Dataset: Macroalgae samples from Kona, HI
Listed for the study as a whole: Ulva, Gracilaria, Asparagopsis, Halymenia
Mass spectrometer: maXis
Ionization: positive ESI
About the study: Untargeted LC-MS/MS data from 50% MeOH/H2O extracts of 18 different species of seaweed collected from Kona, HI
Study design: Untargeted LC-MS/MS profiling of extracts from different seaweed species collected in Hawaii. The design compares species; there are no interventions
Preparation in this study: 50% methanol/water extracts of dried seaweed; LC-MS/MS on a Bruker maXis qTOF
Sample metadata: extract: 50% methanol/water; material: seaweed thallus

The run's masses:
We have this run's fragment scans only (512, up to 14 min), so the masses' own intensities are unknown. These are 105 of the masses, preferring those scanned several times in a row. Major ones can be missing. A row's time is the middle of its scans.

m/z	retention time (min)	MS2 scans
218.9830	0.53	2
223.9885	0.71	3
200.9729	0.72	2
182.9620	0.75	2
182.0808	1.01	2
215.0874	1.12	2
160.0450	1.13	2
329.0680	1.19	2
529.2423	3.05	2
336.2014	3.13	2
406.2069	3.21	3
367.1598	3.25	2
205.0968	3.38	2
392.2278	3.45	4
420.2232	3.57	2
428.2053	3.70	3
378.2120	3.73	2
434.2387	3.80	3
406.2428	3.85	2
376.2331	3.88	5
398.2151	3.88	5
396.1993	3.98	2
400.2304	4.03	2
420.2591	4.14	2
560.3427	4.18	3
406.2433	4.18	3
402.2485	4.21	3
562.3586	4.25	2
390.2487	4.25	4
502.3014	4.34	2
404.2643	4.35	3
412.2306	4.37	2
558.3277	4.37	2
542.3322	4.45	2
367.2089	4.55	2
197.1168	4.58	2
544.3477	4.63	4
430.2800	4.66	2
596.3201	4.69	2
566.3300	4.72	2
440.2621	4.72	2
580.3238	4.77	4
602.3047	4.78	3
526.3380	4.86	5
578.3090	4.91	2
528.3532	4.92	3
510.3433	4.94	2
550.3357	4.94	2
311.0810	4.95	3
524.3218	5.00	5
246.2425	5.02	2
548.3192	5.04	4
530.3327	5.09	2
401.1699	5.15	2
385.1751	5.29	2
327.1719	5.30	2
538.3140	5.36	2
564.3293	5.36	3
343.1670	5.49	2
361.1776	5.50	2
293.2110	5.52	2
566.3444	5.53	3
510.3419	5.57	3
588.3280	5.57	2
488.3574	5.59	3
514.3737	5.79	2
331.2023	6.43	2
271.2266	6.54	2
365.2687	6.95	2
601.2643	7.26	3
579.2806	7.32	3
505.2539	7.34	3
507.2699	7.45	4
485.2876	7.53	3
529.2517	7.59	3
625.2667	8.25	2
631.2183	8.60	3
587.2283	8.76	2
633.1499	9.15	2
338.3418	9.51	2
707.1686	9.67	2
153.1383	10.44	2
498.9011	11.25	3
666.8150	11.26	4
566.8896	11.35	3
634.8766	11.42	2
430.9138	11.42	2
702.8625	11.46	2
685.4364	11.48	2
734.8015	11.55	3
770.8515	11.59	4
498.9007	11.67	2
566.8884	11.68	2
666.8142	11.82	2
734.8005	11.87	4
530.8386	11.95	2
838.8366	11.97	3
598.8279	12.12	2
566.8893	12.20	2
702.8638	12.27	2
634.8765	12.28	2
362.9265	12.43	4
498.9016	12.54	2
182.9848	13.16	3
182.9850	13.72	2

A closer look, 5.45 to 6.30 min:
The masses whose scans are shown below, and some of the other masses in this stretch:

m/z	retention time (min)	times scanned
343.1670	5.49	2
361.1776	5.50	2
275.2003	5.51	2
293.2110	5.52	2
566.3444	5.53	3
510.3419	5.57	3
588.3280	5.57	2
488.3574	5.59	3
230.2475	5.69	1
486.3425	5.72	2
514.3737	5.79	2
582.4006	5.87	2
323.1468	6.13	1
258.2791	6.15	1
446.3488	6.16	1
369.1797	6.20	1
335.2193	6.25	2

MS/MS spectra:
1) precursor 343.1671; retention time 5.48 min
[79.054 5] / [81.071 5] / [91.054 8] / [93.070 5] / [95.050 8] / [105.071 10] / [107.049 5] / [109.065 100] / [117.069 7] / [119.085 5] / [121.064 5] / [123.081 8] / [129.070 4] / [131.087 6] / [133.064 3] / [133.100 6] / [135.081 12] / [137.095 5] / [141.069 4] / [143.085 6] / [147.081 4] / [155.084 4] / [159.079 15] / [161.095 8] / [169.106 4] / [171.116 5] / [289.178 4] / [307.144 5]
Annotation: Fragments with one fitting formula: 143.085 C11H11+, 135.081 C9H11O+, 123.081 C8H11O+, 109.065 C7H9O+, 95.050 C6H7O+, 93.070 C7H9+, 91.054 C7H7+. No formula scored well. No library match.

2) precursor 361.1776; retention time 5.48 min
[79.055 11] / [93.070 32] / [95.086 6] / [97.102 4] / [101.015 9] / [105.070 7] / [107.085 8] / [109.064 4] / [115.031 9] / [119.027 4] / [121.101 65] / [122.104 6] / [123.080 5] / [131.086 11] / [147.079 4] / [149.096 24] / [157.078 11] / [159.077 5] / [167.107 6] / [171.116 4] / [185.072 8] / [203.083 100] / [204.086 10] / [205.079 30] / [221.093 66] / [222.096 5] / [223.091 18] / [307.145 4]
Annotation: Fragments with one fitting formula: 167.107 C10H15O2+, 131.086 C10H11+, 121.101 C9H13+, 107.085 C8H11+, 105.070 C8H9+, 93.070 C7H9+, 79.055 C6H7+. No formula scored well. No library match.

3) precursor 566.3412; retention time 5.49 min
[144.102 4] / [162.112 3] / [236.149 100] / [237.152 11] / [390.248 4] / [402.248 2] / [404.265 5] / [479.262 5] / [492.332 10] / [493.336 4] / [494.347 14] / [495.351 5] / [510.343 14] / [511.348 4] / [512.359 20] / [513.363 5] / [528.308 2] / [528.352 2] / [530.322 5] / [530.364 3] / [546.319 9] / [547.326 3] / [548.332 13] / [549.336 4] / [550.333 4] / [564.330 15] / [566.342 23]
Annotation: Precursor loses H2O to 548.332. Tentative formulas, best first: C29H48N3O8+, score 0.10. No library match.

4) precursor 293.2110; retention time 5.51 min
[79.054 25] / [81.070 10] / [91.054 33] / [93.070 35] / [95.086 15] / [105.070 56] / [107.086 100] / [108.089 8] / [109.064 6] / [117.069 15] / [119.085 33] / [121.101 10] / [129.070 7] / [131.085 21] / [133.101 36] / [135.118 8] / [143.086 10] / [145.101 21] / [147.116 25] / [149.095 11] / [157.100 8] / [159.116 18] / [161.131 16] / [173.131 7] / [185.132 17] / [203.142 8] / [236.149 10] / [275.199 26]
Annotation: Composition C18H29O3+; not identified further.
Peaks:
  79.054 C6H7+
  81.070 C6H9+
  91.054 C7H7+
  93.070 C7H9+
  95.086 C7H11+
  105.070 C8H9+
  107.086 C8H11+
  109.064 C7H9O+
  117.069 C9H9+
  119.085 C9H11+
  121.101 C9H13+
  129.070 C10H9+
  131.085 C10H11+
  133.101 C10H13+
  135.118 C10H15+
  143.086 C11H11+
  145.101 C11H13+
  147.116 C11H15+
  149.095 C10H13O+
  159.116 C12H15+
  161.131 C12H17+
  275.199 C18H27O2+

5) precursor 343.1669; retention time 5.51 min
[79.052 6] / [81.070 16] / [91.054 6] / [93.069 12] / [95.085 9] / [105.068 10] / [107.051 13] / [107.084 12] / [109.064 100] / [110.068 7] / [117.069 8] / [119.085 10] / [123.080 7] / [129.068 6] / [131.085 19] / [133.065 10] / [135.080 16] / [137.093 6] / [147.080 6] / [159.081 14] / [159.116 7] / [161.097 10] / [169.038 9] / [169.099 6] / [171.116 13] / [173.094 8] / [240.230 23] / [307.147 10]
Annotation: Fragments with one fitting formula: 159.116 C12H15+, 135.080 C9H11O+, 131.085 C10H11+, 117.069 C9H9+, 95.085 C7H11+, 91.054 C7H7+, 81.070 C6H9+. No formula scored well. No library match.

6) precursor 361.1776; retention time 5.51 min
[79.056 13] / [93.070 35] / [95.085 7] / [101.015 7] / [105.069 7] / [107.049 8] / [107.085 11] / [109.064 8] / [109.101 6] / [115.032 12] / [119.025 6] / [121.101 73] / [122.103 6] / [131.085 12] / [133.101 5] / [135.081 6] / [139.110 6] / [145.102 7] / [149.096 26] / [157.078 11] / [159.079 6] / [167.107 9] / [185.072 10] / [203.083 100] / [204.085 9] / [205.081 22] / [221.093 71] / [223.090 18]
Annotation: Fragments with one fitting formula: 167.107 C10H15O2+, 145.102 C11H13+, 133.101 C10H13+, 131.085 C10H11+, 121.101 C9H13+, 109.101 C8H13+, 107.085 C8H11+, 105.069 C8H9+, 93.070 C7H9+. No formula scored well. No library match.

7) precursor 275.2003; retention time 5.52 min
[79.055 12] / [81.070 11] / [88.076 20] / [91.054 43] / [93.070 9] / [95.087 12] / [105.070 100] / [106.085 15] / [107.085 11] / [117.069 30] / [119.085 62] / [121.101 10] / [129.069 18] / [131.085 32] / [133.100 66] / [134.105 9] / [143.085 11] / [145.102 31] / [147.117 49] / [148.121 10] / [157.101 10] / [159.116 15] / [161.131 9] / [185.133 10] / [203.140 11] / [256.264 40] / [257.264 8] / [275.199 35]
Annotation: Composition C18H27O2+; not identified further. Likely class: Fatty Acyls.
Peaks:
  79.055 C6H7+
  81.070 C6H9+
  91.054 C7H7+
  93.070 C7H9+
  105.070 C8H9+
  107.085 C8H11+
  117.069 C9H9+
  119.085 C9H11+
  121.101 C9H13+
  129.069 C10H9+
  131.085 C10H11+
  133.100 C10H13+
  143.085 C11H11+
  145.102 C11H13+
  147.117 C11H15+
  157.101 C12H13+
  159.116 C12H15+
  185.133 C14H17+
  275.199 C18H27O2+ precursor

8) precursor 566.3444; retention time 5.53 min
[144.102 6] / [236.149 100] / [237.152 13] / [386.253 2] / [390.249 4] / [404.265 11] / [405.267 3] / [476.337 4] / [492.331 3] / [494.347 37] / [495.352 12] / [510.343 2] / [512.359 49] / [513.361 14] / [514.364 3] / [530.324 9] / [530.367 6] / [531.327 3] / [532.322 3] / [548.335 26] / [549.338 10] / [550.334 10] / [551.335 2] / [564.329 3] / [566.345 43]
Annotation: Precursor loses H2O to 548.335. Fragments with one fitting formula: 144.102 C7H14NO2+. No formula scored well. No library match.

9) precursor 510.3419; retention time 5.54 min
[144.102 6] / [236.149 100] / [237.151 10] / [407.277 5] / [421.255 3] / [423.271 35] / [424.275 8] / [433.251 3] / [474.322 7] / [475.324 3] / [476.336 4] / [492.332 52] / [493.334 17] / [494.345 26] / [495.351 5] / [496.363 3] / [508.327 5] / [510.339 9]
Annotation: Ion C28H48NO7+, likely [M+H]+ of C28H47NO7; structure open.
Peaks:
  144.102 C7H14NO2+
  407.277 C24H39O5+
  474.322 C28H44NO5+
  492.332 C28H46NO6+
  510.339 C28H48NO7+ precursor

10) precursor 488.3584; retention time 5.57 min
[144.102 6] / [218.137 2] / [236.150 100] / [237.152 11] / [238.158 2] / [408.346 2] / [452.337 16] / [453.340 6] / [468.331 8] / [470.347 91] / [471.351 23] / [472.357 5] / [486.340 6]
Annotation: Ion formula probably C26H50NO7+.
Peaks:
  144.102 C7H14NO2+
  452.337 C26H46NO5+
  470.347 C26H48NO6+

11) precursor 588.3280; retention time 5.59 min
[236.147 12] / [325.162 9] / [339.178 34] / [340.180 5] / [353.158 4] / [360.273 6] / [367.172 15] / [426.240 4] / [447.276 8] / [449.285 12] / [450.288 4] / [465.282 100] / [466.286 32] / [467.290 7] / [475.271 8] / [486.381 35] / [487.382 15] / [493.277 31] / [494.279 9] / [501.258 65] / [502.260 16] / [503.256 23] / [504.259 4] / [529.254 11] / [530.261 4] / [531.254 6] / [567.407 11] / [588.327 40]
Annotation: Precursor loses C3H9N to 529.254. Tentative formulas, best first: C32H50N3O3S2+, score 0.11. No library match.

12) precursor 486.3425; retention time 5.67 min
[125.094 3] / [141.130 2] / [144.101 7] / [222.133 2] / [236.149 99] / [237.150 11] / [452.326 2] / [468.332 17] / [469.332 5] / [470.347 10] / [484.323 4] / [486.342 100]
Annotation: Ion formula probably C26H48NO7+.
Peaks:
  144.101 C7H14NO2+
  468.332 C26H46NO6+
  486.342 C26H48NO7+ precursor

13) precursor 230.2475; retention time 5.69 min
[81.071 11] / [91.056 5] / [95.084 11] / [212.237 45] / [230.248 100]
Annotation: Ion C14H32NO+, likely [M+H]+ of C14H31NO; structure open.
Chance of each structure for C14H31NO [M+H]+:
  12-(dimethylamino)dodecan-6-ol, CCCCCC(O)CCCCCCN(C)C, p=0.12
  14-aminotetradecan-1-ol, NCCCCCCCCCCCCCCO, p=0.08
  1-(dimethylamino)-6,8,8-trimethylnonan-4-ol, CC(CC(O)CCCN(C)C)CC(C)(C)C, p=0.04
  other, p=0.76
Peaks:
  212.237 C14H30N+
  230.248 C14H32NO+ precursor

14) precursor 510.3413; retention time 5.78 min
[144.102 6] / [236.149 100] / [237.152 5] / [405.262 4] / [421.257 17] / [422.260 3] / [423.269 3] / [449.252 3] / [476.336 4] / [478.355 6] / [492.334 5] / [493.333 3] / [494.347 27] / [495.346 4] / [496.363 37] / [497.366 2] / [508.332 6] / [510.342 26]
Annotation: Ion formula probably C28H48NO7+.
Peaks:
  144.102 C7H14NO2+
  421.257 C24H37O6+
  492.334 C28H46NO6+
  510.342 C28H48NO7+ precursor

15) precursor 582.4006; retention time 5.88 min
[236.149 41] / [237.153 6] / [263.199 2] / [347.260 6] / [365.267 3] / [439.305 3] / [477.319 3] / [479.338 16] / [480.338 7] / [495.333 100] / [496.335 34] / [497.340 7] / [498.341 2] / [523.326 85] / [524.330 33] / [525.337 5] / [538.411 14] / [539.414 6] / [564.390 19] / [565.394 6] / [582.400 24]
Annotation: Precursor loses H2O to 564.390, CO2 to 538.411, C3H9N to 523.326. No formula scored well. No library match.

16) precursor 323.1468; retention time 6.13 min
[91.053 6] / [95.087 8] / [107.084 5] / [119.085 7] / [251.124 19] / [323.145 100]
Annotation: Ion formula probably C15H24NaO6+. This scan alone may not settle the call.

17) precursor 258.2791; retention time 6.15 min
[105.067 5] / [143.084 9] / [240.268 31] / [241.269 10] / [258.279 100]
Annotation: Composition C16H36NO+; not identified further.
Chance of each structure for C16H35NO [M+H]+:
  16-aminohexadecan-1-ol, NCCCCCCCCCCCCCCCCO, p=0.24
  1-aminohexadecan-2-ol, CCCCCCCCCCCCCCC(O)CN, p=0.05
  other, p=0.71
Peaks:
  240.268 C16H34N+
  258.279 C16H36NO+ precursor

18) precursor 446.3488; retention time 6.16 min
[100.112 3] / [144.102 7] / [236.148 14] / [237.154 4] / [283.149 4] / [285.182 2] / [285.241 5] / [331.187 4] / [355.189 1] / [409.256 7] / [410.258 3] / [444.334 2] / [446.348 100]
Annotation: lyso-DGTS or lyso-DGTA betaine lipid; LDGTS 14:0; C24H47NO6; [M+H]+.
Peaks:
  100.112 C6H14N+
  144.102 C7H14NO2+
  446.348 C24H48NO6+ precursor

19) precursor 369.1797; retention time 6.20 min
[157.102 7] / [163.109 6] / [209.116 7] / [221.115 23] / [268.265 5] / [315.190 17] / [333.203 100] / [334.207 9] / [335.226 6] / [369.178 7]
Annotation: Ion C18H31ClNaO4+, likely [M+Na]+ of C18H31ClO4; structure open.
Peaks:
  157.102 C12H13+
  163.109 C9H16NaO+
  209.116 C10H18NaO3+
  221.115 C11H18NaO3+
  333.203 C18H30NaO4+
  369.178 C18H31ClNaO4+ precursor

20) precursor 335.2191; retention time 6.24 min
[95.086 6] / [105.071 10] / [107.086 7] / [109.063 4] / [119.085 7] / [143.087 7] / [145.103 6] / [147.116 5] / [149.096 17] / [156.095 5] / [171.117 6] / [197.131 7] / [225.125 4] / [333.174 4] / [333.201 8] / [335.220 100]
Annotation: Ion C18H32NaO4+, likely [M+Na]+ of C18H32O4; structure open.

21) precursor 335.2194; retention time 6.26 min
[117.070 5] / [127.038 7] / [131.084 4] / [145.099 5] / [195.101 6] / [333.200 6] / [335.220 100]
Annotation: Ion C18H32NaO4+, likely [M+Na]+ of C18H32O4; structure open.
Peaks:
  117.070 C9H9+
  127.038 C6H7O3+
  195.101 C11H15O3+
  335.220 C18H32NaO4+ precursor

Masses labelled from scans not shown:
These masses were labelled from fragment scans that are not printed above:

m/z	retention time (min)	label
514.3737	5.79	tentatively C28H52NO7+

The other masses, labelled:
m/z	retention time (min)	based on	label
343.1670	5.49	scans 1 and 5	no label
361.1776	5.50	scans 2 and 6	no label
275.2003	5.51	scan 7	C18H27O2+
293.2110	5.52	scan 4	C18H29O3+
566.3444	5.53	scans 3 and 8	no label
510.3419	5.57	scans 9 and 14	probably C28H47NO7 [M+H]+
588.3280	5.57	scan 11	no label
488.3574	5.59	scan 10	tentatively C26H50NO7+
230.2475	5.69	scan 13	probably C14H31NO [M+H]+
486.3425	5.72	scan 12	tentatively C26H48NO7+
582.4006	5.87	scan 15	no label
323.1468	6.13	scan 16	tentatively C15H24NaO6+
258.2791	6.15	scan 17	C16H36NO+
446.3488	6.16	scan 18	LDGTS 14:0, C24H47NO6 [M+H]+
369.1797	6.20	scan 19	probably C18H31ClO4 [M+Na]+
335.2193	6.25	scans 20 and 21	probably C18H32O4 [M+Na]+